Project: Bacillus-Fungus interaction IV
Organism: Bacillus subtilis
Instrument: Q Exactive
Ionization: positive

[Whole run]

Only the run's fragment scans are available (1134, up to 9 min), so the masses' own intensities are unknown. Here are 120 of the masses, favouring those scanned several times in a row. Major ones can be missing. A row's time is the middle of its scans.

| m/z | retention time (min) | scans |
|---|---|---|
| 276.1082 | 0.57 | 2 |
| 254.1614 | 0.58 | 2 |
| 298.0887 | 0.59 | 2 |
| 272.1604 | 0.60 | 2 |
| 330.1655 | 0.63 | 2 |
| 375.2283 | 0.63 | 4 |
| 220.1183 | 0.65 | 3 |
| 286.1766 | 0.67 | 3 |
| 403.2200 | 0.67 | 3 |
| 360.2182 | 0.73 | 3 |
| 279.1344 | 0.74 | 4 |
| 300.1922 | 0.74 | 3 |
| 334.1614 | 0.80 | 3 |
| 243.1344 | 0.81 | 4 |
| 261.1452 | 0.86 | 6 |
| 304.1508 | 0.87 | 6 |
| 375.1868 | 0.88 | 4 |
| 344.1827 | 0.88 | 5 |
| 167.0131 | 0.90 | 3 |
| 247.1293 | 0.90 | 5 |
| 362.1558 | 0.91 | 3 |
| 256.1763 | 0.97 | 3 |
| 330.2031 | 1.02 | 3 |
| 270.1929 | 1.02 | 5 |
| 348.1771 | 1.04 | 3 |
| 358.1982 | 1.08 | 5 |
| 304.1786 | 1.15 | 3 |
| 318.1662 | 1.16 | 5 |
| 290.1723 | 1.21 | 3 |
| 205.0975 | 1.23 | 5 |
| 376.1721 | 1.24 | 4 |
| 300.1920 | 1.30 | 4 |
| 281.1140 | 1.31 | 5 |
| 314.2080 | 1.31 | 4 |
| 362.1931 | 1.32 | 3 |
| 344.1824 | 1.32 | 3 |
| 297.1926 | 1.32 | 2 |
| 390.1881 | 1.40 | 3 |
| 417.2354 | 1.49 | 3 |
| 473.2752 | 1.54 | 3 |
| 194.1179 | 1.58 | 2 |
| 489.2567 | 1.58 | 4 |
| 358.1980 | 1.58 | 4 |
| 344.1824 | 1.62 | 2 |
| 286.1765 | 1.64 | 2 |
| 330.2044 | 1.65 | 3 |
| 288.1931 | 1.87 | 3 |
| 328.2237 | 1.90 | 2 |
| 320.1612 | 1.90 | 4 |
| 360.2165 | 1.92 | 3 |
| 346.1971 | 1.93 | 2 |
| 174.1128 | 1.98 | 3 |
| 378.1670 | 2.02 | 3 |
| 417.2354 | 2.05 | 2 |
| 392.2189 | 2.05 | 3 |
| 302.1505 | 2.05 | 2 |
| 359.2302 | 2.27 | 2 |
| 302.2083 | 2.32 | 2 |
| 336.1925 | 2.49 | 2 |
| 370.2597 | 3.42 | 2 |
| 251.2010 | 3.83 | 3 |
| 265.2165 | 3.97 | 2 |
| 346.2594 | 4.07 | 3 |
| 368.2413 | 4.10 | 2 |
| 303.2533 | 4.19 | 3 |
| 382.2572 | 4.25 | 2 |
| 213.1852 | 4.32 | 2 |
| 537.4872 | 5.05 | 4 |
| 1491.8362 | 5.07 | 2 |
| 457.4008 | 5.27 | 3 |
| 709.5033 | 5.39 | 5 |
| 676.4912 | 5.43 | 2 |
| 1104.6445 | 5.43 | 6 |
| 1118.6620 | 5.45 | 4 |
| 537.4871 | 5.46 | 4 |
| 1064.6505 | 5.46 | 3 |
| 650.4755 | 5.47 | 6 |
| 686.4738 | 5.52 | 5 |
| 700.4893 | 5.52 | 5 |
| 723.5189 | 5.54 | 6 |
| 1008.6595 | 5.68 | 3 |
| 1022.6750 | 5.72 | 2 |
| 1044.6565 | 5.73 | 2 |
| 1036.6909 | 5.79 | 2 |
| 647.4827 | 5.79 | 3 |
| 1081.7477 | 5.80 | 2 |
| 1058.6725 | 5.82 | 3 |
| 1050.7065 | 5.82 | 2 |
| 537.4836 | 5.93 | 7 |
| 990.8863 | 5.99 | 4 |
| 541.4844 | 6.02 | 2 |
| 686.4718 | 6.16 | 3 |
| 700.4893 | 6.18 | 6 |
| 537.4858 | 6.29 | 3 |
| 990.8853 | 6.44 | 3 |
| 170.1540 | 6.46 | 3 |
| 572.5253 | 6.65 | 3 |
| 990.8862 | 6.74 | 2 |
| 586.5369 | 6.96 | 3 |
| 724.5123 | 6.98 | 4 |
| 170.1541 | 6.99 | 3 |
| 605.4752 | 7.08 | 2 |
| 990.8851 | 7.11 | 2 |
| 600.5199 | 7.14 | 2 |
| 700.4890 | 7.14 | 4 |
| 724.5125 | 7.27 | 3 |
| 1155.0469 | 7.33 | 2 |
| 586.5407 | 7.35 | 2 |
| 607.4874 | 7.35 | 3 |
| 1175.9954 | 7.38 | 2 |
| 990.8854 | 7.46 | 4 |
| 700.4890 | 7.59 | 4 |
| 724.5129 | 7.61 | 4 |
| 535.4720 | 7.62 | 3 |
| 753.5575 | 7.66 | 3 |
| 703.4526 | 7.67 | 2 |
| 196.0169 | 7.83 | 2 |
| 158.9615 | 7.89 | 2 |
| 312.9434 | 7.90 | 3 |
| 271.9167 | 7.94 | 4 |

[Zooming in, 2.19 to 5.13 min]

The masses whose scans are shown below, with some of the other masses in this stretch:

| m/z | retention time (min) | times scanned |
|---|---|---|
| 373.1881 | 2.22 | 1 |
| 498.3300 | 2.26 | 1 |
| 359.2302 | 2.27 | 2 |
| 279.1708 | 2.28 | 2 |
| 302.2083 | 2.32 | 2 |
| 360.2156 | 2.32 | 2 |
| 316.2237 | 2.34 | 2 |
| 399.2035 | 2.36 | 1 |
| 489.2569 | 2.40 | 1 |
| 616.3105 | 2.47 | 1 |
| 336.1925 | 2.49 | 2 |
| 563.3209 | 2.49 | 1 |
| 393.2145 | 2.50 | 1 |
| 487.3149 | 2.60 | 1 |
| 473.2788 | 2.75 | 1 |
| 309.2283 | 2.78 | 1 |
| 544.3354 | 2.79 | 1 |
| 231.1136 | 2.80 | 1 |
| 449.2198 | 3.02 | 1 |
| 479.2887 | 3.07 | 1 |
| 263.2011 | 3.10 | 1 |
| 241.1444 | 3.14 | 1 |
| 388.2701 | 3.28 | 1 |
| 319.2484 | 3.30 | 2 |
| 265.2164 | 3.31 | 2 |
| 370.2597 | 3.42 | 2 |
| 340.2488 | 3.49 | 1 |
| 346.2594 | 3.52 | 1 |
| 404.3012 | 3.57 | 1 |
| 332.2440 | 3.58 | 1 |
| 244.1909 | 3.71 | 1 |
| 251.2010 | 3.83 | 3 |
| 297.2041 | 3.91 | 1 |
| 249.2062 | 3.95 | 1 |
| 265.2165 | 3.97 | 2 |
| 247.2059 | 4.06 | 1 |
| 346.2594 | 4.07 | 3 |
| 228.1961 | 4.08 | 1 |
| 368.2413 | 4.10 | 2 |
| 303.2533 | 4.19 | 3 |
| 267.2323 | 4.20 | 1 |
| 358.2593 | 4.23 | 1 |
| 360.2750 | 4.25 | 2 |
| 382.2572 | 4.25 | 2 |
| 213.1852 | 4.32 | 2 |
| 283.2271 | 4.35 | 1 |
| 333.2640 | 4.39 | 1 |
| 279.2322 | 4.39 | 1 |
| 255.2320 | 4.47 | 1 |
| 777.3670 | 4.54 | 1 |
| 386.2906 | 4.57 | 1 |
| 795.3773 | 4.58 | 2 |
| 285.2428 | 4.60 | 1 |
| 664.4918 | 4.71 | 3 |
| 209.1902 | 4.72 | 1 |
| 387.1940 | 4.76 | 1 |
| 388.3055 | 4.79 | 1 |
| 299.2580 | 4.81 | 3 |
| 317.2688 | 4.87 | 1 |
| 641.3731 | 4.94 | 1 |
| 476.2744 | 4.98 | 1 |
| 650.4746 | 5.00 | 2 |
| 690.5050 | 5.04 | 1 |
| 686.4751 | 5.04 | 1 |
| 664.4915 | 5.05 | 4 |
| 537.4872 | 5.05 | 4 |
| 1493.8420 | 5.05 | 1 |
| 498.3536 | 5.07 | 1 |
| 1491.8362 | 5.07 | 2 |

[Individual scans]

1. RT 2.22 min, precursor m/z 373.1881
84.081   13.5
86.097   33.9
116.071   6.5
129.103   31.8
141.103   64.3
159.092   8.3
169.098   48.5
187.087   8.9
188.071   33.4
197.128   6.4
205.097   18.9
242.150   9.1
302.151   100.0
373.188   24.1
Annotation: [M+H]+ of C19H24N4O4; probably CC(N)C(=O)N1CCCC1C(=O)NC(Cc1c[nH]c2ccccc12)C(=O)O or a near isomer. Confidence 0.73.
Assigned peaks: 84.081 C5H10N+ | 86.097 C5H12N+ | 116.071 C5H10NO2+ | 129.103 C6H13N2O+ | 141.103 C7H13N2O+ | 159.092 C10H11N2+ | 169.098 C8H13N2O2+ | 187.087 C11H11N2O+ | 188.071 C11H10NO2+ | 197.128 C10H17N2O2+ | 205.097 C11H13N2O2+ | 242.150 C11H20N3O3+ | 302.151 C16H20N3O3+ | 373.188 C19H25N4O4+ precursor

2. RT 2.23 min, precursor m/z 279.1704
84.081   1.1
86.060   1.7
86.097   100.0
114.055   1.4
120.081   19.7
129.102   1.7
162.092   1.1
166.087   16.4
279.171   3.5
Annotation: [M+H]+ of C15H22N2O3; a weak lead is H-Leu-Phe-OH, CC(C)CC(N)C(=O)NC(Cc1ccccc1)C(=O)O or something close to it. Confidence 0.53. Likely class: Carboxylic acids and derivatives.
Assigned peaks: 86.097 C5H12N+ | 120.081 C8H10N+ | 166.087 C9H12NO2+ | 279.171 C15H23N2O3+ precursor

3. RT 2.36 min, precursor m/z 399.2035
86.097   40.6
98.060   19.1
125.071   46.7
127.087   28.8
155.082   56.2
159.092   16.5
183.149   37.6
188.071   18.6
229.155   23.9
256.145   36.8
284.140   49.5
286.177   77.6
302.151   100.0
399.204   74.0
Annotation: [M+H]+ of C21H26N4O4; a weak lead is O=C(O)C(Cc1c[nH]c2ccccc12)NC(=O)C1CCCN1C(=O)C1CCCN1 or something close to it. Confidence 0.51.
Assigned peaks: 86.097 C5H12N+ | 98.060 C5H8NO+ | 125.071 C6H9N2O+ | 127.087 C6H11N2O+ | 155.082 C7H11N2O2+ | 159.092 C10H11N2+ | 183.149 C10H19N2O+ | 188.071 C11H10NO2+ | 229.155 C11H21N2O3+ | 256.145 C15H18N3O+ | 284.140 C16H18N3O2+ | 302.151 C16H20N3O3+ | 399.204 C21H27N4O4+ precursor
Possible structures for C21H26N4O4 [M+H]+ (probability): O=C(O)C(Cc1c[nH]c2ccccc12)NC(=O)C1CCCN1C(=O)C1CCCN1 15% | O=C(NC(Cc1c[nH]c2ccccc12)C(=O)N1CCCC1C(=O)O)C1CCCN1 5% | other 80%

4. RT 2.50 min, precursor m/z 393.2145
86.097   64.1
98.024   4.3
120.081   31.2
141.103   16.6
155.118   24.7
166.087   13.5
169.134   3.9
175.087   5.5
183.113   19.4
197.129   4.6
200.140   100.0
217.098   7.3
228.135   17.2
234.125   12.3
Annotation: [M+H]+ of C19H28N4O5; a weak lead is Asn-Ile-Phe, CCC(C)C(NC(=O)C(N)CC(N)=O)C(=O)NC(Cc1ccccc1)C(=O)O or something close to it. Confidence 0.52. Likely class: Polypeptides.
Assigned peaks: 86.097 C5H12N+ | 98.024 C4H4NO2+ | 120.081 C8H10N+ | 141.103 C7H13N2O+ | 155.118 C8H15N2O+ | 166.087 C9H12NO2+ | 175.087 C10H11N2O+ | 183.113 C9H15N2O2+ | 197.129 C10H17N2O2+ | 200.140 C9H18N3O2+ | 217.098 C12H13N2O2+ | 228.135 C10H18N3O3+ | 234.125 C12H16N3O2+
Possible structures for C19H28N4O5 [M+H]+ (probability): Asn-Ile-Phe, CCC(C)C(NC(=O)C(N)CC(N)=O)C(=O)NC(Cc1ccccc1)C(=O)O 9% | Asn-Leu-Phe, CC(C)CC(NC(=O)C(N)CC(N)=O)C(=O)NC(Cc1ccccc1)C(=O)O 8% | other 83%

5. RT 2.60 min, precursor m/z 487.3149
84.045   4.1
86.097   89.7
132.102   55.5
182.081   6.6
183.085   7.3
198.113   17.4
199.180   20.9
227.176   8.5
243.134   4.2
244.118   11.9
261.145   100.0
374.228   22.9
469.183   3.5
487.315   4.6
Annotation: By mass alone: 132.102 C6H14NO2+, 86.097 C5H12N+. No formula scored well. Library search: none.

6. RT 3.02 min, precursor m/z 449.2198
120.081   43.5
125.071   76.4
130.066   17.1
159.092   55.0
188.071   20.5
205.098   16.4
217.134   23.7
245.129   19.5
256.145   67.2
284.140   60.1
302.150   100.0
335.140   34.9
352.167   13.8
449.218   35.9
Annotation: Ranked ion formulas (unconfirmed): C22H30FN4O5+, score 0.83. Top candidate: [M+H]+ of C22H29FN4O5. Under C22H30FN4O5+: fragments: 302.150 C16H20N3O3+, 256.145 C15H18N3O+, 188.071 C11H10NO2+, 159.092 C10H11N2+, 125.071 C6H9N2O+, 120.081 C8H10N+. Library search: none.

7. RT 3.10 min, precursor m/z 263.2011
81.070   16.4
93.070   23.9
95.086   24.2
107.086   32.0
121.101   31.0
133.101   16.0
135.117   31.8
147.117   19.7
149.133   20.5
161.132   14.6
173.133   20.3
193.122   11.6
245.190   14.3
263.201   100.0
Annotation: Precursor loses H2O to 245.190. By mass alone: 173.133 C13H17+, 161.132 C12H17+, 149.133 C11H17+, 147.117 C11H15+, 135.117 C10H15+, 133.101 C10H13+, 121.101 C9H13+, 107.086 C8H11+, 95.086 C7H11+, 93.070 C7H9+, 81.070 C6H9+. No formula scored well. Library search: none.

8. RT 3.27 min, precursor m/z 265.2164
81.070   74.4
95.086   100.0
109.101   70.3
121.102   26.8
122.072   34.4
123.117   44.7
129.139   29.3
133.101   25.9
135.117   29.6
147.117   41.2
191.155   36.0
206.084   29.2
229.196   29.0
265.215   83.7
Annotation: Precursor loses 2 H2O to 229.196. By mass alone: 147.117 C11H15+, 135.117 C10H15+, 133.101 C10H13+, 129.139 C7H17N2+, 123.117 C9H15+, 121.102 C9H13+, 109.101 C8H13+, 95.086 C7H11+, 81.070 C6H9+. No formula scored well. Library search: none.

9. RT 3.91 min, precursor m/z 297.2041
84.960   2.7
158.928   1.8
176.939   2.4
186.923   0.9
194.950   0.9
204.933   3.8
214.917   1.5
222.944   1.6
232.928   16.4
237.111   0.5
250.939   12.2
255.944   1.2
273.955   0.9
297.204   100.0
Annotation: Ion formula C15H30NaO4+; adduct and structure open. Another ion of the same compound would help confirm this.

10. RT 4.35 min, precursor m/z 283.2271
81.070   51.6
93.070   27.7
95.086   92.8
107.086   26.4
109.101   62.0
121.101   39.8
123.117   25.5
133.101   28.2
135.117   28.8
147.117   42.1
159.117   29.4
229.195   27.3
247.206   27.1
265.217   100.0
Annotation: Level 3: related to FA 18:2;O, with -CH2 (-14.0157 Da). Formula C17H30O3, [M+H]+. Most simply one CH2 fewer (demethylated form or lower homolog), position undetermined. The link is tentative.
Assigned peaks: 81.070 C6H9+ | 93.070 C7H9+ | 95.086 C7H11+ | 107.086 C8H11+ | 109.101 C8H13+ | 121.101 C9H13+ | 123.117 C9H15+ | 133.101 C10H13+ | 135.117 C10H15+ | 147.117 C11H15+ | 229.195 C17H25+ | 247.206 C17H27O+ | 265.217 C17H29O2+

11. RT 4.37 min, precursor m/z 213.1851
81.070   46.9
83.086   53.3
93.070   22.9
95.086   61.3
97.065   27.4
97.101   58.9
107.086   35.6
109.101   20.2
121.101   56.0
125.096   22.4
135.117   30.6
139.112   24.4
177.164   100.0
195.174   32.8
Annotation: C13H24O2, seen as [M+H]+. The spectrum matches delta-Tridecalactone, CCCCCCCCC1CCCC(=O)O1 (MSI level 2). Stereochemistry is not determined. Belongs to Organoheterocyclic compounds / Lactones.
Assigned peaks: 81.070 C6H9+ | 83.086 C6H11+ | 93.070 C7H9+ | 95.086 C7H11+ | 97.101 C7H13+ | 107.086 C8H11+ | 109.101 C8H13+ | 125.096 C8H13O+ | 135.117 C10H15+ | 139.112 C9H15O+ | 177.164 C13H21+ | 195.174 C13H23O+

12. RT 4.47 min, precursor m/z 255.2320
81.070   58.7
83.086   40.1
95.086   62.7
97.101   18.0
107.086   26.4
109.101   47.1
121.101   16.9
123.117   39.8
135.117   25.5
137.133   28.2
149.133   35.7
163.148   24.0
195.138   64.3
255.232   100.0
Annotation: Ion formula C16H31O2+; adduct and structure open. Confidence 1.00.
Assigned peaks: 81.070 C6H9+ | 83.086 C6H11+ | 95.086 C7H11+ | 97.101 C7H13+ | 107.086 C8H11+ | 109.101 C8H13+ | 121.101 C9H13+ | 123.117 C9H15+ | 135.117 C10H15+ | 137.133 C10H17+ | 255.232 C16H31O2+ precursor

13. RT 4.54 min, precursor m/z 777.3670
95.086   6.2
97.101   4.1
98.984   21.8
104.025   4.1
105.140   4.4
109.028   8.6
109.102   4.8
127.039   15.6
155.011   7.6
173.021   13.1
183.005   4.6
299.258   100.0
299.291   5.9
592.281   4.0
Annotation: By mass alone: 127.039 C6H7O3+, 109.028 C6H5O2+, 95.086 C7H11+. No formula scored well. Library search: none.

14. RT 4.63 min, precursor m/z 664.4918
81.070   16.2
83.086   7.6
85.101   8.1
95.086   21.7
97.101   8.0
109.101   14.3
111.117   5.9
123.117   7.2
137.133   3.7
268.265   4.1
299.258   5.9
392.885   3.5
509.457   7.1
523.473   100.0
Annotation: PE 30:0, C35H70NO8P, [M+H]+; phosphatidylethanolamine by its class-specific fragments.
Assigned peaks: 81.070 C6H9+ | 83.086 C6H11+ | 85.101 C6H13+ | 95.086 C7H11+ | 97.101 C7H13+ | 109.101 C8H13+ | 111.117 C8H15+ | 123.117 C9H15+ | 268.265 C17H34NO+ | 299.258 C18H35O3+ | 509.457 C32H61O4+ | 523.473 C33H63O4+

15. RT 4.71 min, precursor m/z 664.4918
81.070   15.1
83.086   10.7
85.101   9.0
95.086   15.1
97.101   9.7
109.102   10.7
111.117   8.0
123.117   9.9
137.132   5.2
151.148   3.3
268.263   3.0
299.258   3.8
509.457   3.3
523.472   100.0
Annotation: Level 3: PE 30:0 | C35H70NO8P | [M+H]+. Sum composition; the individual chains are not resolved.
Assigned peaks: 81.070 C6H9+ | 83.086 C6H11+ | 85.101 C6H13+ | 95.086 C7H11+ | 97.101 C7H13+ | 109.102 C8H13+ | 111.117 C8H15+ | 123.117 C9H15+ | 137.132 C10H17+ | 523.472 C33H63O4+

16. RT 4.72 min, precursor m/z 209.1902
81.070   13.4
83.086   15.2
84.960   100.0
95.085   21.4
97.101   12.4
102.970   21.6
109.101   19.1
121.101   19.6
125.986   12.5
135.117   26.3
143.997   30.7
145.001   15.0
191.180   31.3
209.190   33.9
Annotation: A weak lead: FA 14:1, C14H26O2, [M+H-H2O]+.

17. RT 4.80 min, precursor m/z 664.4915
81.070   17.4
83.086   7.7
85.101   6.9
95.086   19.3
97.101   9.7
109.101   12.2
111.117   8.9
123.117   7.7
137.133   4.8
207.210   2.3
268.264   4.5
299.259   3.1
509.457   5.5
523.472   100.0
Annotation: PE 30:0, C35H70NO8P, [M+H]+; phosphatidylethanolamine by its class-specific fragments.
Assigned peaks: 81.070 C6H9+ | 83.086 C6H11+ | 85.101 C6H13+ | 95.086 C7H11+ | 97.101 C7H13+ | 109.101 C8H13+ | 111.117 C8H15+ | 123.117 C9H15+ | 137.133 C10H17+ | 268.264 C17H34NO+ | 509.457 C32H61O4+ | 523.472 C33H63O4+

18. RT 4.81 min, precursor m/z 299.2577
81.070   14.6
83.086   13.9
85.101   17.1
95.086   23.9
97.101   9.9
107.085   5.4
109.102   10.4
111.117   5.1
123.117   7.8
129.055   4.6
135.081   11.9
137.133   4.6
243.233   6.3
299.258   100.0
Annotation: A weak lead: MG 15:0, C18H36O4, [M+H-H2O]+. Confidence 0.60.
Assigned peaks: 81.070 C6H9+ | 83.086 C6H11+ | 85.101 C6H13+ | 95.086 C7H11+ | 97.101 C7H13+ | 107.085 C8H11+ | 109.102 C8H13+ | 111.117 C8H15+ | 123.117 C9H15+ | 129.055 C6H9O3+ | 135.081 C9H11O+ | 137.133 C10H17+ | 243.233 C15H31O2+ | 299.258 C18H35O3+ precursor

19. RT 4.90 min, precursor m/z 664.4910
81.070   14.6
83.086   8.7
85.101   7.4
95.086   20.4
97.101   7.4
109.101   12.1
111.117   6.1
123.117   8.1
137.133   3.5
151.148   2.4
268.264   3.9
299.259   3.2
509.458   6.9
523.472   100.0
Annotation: PE 30:0, C35H70NO8P, [M+H]+; phosphatidylethanolamine by its class-specific fragments. Sum composition; the individual chains are not resolved.
Assigned peaks: 81.070 C6H9+ | 83.086 C6H11+ | 85.101 C6H13+ | 95.086 C7H11+ | 97.101 C7H13+ | 109.101 C8H13+ | 111.117 C8H15+ | 123.117 C9H15+ | 509.458 C32H61O4+ | 523.472 C33H63O4+

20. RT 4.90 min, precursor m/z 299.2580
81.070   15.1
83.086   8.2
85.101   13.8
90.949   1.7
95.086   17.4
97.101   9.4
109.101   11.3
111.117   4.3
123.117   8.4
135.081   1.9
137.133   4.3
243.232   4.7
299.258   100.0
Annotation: Ion formula C18H35O3+; adduct and structure open. Confidence 1.00.
Assigned peaks: 81.070 C6H9+ | 83.086 C6H11+ | 85.101 C6H13+ | 95.086 C7H11+ | 97.101 C7H13+ | 109.101 C8H13+ | 111.117 C8H15+ | 123.117 C9H15+ | 135.081 C9H11O+ | 137.133 C10H17+ | 243.232 C15H31O2+ | 299.258 C18H35O3+ precursor

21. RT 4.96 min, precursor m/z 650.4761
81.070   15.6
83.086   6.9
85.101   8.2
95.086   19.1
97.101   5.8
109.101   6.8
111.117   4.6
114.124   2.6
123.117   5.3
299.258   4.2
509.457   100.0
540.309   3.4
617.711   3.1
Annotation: Fragments are those of a phosphatidylethanolamine. Mass fits PE 29:0, C34H68NO8P, as [M+H]+.
Assigned peaks: 81.070 C6H9+ | 83.086 C6H11+ | 85.101 C6H13+ | 95.086 C7H11+ | 97.101 C7H13+ | 109.101 C8H13+ | 111.117 C8H15+ | 123.117 C9H15+ | 299.258 C18H35O3+ | 509.457 C32H61O4+

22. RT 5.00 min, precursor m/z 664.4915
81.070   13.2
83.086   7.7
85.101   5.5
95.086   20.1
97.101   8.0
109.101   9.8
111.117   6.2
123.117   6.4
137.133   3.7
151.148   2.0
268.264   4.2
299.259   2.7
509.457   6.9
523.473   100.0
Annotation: phosphatidylethanolamine; PE 30:0; C35H70NO8P; [M+H]+.
Assigned peaks: 81.070 C6H9+ | 83.086 C6H11+ | 85.101 C6H13+ | 95.086 C7H11+ | 97.101 C7H13+ | 109.101 C8H13+ | 111.117 C8H15+ | 123.117 C9H15+ | 268.264 C17H34NO+ | 509.457 C32H61O4+ | 523.473 C33H63O4+

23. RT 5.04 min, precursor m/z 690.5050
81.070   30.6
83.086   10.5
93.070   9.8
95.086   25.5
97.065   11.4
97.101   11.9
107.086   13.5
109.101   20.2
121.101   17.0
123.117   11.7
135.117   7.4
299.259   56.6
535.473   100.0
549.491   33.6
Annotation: Lipid: PE 32:1 (C37H72NO8P, [M+H]+).
Assigned peaks: 81.070 C6H9+ | 83.086 C6H11+ | 93.070 C7H9+ | 95.086 C7H11+ | 97.065 C6H9O+ | 97.101 C7H13+ | 107.086 C8H11+ | 109.101 C8H13+ | 121.101 C9H13+ | 123.117 C9H15+ | 135.117 C10H15+ | 299.259 C18H35O3+ | 535.473 C34H63O4+

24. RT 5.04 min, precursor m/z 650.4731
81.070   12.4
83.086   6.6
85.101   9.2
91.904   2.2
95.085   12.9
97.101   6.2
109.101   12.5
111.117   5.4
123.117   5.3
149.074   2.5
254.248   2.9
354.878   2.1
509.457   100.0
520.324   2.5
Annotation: Ion formula C34H69NO8P+; adduct and structure open. Confidence 1.00. Likely class: Glycerophospholipids.
Assigned peaks: 81.070 C6H9+ | 83.086 C6H11+ | 85.101 C6H13+ | 95.085 C7H11+ | 97.101 C7H13+ | 109.101 C8H13+ | 111.117 C8H15+ | 123.117 C9H15+ | 509.457 C32H61O4+

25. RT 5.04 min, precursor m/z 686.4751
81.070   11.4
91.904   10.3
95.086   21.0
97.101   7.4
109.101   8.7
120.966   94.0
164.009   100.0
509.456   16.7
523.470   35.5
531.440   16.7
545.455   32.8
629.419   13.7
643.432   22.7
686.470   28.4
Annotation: C35H70NNaO8P+; most likely C35H70NO8P as [M+Na]+. No structure assigned. Confidence 0.99. Likely class: Glycerophospholipids.
Assigned peaks: 81.070 C6H9+ | 95.086 C7H11+ | 97.101 C7H13+ | 109.101 C8H13+ | 164.009 C2H8NNaO4P+ | 523.470 C31H64NaO4+ | 531.440 C32H60NaO4+ | 545.455 C33H62NaO4+ | 643.432 C33H65NaO8P+ | 686.470 C35H70NNaO8P+ precursor
Possible structures for C35H70NO8P [M+Na]+ (probability): CCCCCCCCCCCCCCC(=O)OCC(COP(=O)(O)OCCNC)OC(=O)CCCCCCCCCCCCC 9% | CCCCCCCCCCCCCCC(=O)OC(COC(=O)CCCCCCCCCCCCC)COP(=O)(O)OCCNC 8% | other 83%

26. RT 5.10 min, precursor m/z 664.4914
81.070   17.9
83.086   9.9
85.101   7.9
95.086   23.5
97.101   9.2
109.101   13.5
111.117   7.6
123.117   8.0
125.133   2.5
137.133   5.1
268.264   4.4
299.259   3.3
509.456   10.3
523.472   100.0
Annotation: Level 3: PE 30:0 | C35H70NO8P | [M+H]+.
Assigned peaks: 81.070 C6H9+ | 83.086 C6H11+ | 85.101 C6H13+ | 95.086 C7H11+ | 97.101 C7H13+ | 109.101 C8H13+ | 111.117 C8H15+ | 123.117 C9H15+ | 137.133 C10H17+ | 268.264 C17H34NO+ | 509.456 C32H61O4+ | 523.472 C33H63O4+

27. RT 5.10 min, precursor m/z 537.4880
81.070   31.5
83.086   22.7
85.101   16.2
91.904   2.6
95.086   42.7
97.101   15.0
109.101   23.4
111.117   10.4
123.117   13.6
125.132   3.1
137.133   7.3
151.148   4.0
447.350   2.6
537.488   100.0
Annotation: Level 4: C34H65O4+.
Assigned peaks: 81.070 C6H9+ | 83.086 C6H11+ | 85.101 C6H13+ | 95.086 C7H11+ | 97.101 C7H13+ | 109.101 C8H13+ | 111.117 C8H15+ | 123.117 C9H15+ | 125.132 C9H17+ | 137.133 C10H17+ | 151.148 C11H19+ | 537.488 C34H65O4+ precursor

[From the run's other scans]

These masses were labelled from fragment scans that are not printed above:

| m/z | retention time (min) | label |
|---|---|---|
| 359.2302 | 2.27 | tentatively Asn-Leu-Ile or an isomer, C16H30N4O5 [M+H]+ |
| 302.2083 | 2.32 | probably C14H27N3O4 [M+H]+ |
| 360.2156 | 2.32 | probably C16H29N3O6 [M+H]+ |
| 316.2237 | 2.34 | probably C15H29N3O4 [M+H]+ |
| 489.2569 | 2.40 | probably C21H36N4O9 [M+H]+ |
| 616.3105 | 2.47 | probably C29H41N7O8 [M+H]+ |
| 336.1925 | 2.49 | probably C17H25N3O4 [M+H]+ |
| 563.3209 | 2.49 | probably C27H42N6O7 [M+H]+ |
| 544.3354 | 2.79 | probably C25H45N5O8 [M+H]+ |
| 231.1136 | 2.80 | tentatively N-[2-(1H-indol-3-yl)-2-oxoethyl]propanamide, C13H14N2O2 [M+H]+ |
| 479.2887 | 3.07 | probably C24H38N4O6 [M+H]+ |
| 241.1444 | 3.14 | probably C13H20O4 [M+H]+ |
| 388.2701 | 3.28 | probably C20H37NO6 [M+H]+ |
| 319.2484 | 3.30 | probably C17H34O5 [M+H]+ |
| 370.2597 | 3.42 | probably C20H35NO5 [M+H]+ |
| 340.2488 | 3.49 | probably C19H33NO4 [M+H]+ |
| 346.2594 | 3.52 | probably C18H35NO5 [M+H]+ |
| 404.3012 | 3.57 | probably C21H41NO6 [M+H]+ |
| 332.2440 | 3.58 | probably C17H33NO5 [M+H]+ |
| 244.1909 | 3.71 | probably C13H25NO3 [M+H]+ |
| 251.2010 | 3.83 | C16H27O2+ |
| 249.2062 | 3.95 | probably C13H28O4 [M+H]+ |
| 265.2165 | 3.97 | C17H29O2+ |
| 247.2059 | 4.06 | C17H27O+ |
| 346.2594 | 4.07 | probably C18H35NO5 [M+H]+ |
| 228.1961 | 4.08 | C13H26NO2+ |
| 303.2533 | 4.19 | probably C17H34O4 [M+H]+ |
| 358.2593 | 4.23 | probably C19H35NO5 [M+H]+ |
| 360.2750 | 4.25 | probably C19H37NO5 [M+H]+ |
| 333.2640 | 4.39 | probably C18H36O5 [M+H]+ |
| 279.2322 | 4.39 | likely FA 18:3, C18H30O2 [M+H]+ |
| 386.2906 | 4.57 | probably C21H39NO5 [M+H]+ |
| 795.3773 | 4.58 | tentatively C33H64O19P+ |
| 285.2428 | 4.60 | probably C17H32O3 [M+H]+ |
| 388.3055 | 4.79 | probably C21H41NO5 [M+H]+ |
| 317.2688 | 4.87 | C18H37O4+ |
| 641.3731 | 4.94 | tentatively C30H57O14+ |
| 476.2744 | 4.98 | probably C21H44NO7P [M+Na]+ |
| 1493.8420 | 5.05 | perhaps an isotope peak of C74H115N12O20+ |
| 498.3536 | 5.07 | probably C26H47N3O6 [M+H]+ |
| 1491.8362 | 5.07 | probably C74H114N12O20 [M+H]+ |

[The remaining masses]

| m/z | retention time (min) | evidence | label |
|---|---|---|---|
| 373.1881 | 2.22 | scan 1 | likely CC(N)C(=O)N1CCCC1C(=O)NC(Cc1c[nH]c2ccccc12)C(=O)O or an isomer, C19H24N4O4 [M+H]+ |
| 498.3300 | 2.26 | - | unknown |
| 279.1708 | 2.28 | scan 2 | tentatively H-Leu-Phe-OH or an isomer, C15H22N2O3 [M+H]+ |
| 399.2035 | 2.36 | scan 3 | tentatively O=C(O)C(Cc1c[nH]c2ccccc12)NC(=O)C1CCCN1C(=O)C1CCCN1 or an isomer, C21H26N4O4 [M+H]+ |
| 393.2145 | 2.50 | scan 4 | tentatively Asn-Ile-Phe or an isomer, C19H28N4O5 [M+H]+ |
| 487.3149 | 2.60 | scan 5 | unknown |
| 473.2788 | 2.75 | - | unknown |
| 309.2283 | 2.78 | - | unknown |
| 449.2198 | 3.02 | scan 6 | unknown |
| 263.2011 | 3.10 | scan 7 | unknown |
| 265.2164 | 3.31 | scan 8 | unknown |
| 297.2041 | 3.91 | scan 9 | probably C15H30NaO4+ |
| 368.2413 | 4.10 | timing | probably [M+Na]+ of the molecule that gives 346.2594 (C18H35NO5) |
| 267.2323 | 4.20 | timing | probably [M+H-2H2O]+ of the molecule that gives 303.2533 (C17H34O4) |
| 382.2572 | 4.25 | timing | probably [M+Na]+ of the molecule that gives 360.2750 (C19H37NO5) |
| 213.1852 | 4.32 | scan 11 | putatively delta-Tridecalactone, C13H24O2 [M+H]+ |
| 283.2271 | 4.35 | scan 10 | probably C17H30O3 [M+H]+ |
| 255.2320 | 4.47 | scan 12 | C16H31O2+ |
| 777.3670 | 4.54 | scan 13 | unknown |
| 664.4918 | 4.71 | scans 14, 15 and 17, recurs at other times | PE 30:0, C35H70NO8P [M+H]+ (perhaps background, or a peak's tail) |
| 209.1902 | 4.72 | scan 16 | tentatively FA 14:1, C14H26O2 [M+H-H2O]+ |
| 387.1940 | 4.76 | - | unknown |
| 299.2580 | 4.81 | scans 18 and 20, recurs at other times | tentatively MG 15:0, C18H36O4 [M+H-H2O]+ (perhaps background, or a peak's tail) |
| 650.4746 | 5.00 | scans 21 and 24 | PE 29:0, C34H68NO8P [M+H]+ |
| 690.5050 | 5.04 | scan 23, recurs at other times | PE 32:1, C37H72NO8P [M+H]+ (perhaps background, or a peak's tail) |
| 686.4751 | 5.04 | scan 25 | probably C35H70NO8P [M+Na]+ |
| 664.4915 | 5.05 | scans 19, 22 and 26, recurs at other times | PE 30:0, C35H70NO8P [M+H]+ (perhaps background, or a peak's tail) |
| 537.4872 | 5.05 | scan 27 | C34H65O4+ |

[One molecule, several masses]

- At 4.07 min, 2 masses probably come from one molecule, C18H35NO5: 346.2594 [M+H]+ and 368.2413 [M+Na]+.
- At 4.19 min, 2 masses probably come from one molecule, C17H34O4: 303.2533 [M+H]+ and 267.2323 [M+H-2H2O]+.
- At 4.25 min, 2 masses probably come from one molecule, C19H37NO5: 360.2750 [M+H]+ and 382.2572 [M+Na]+.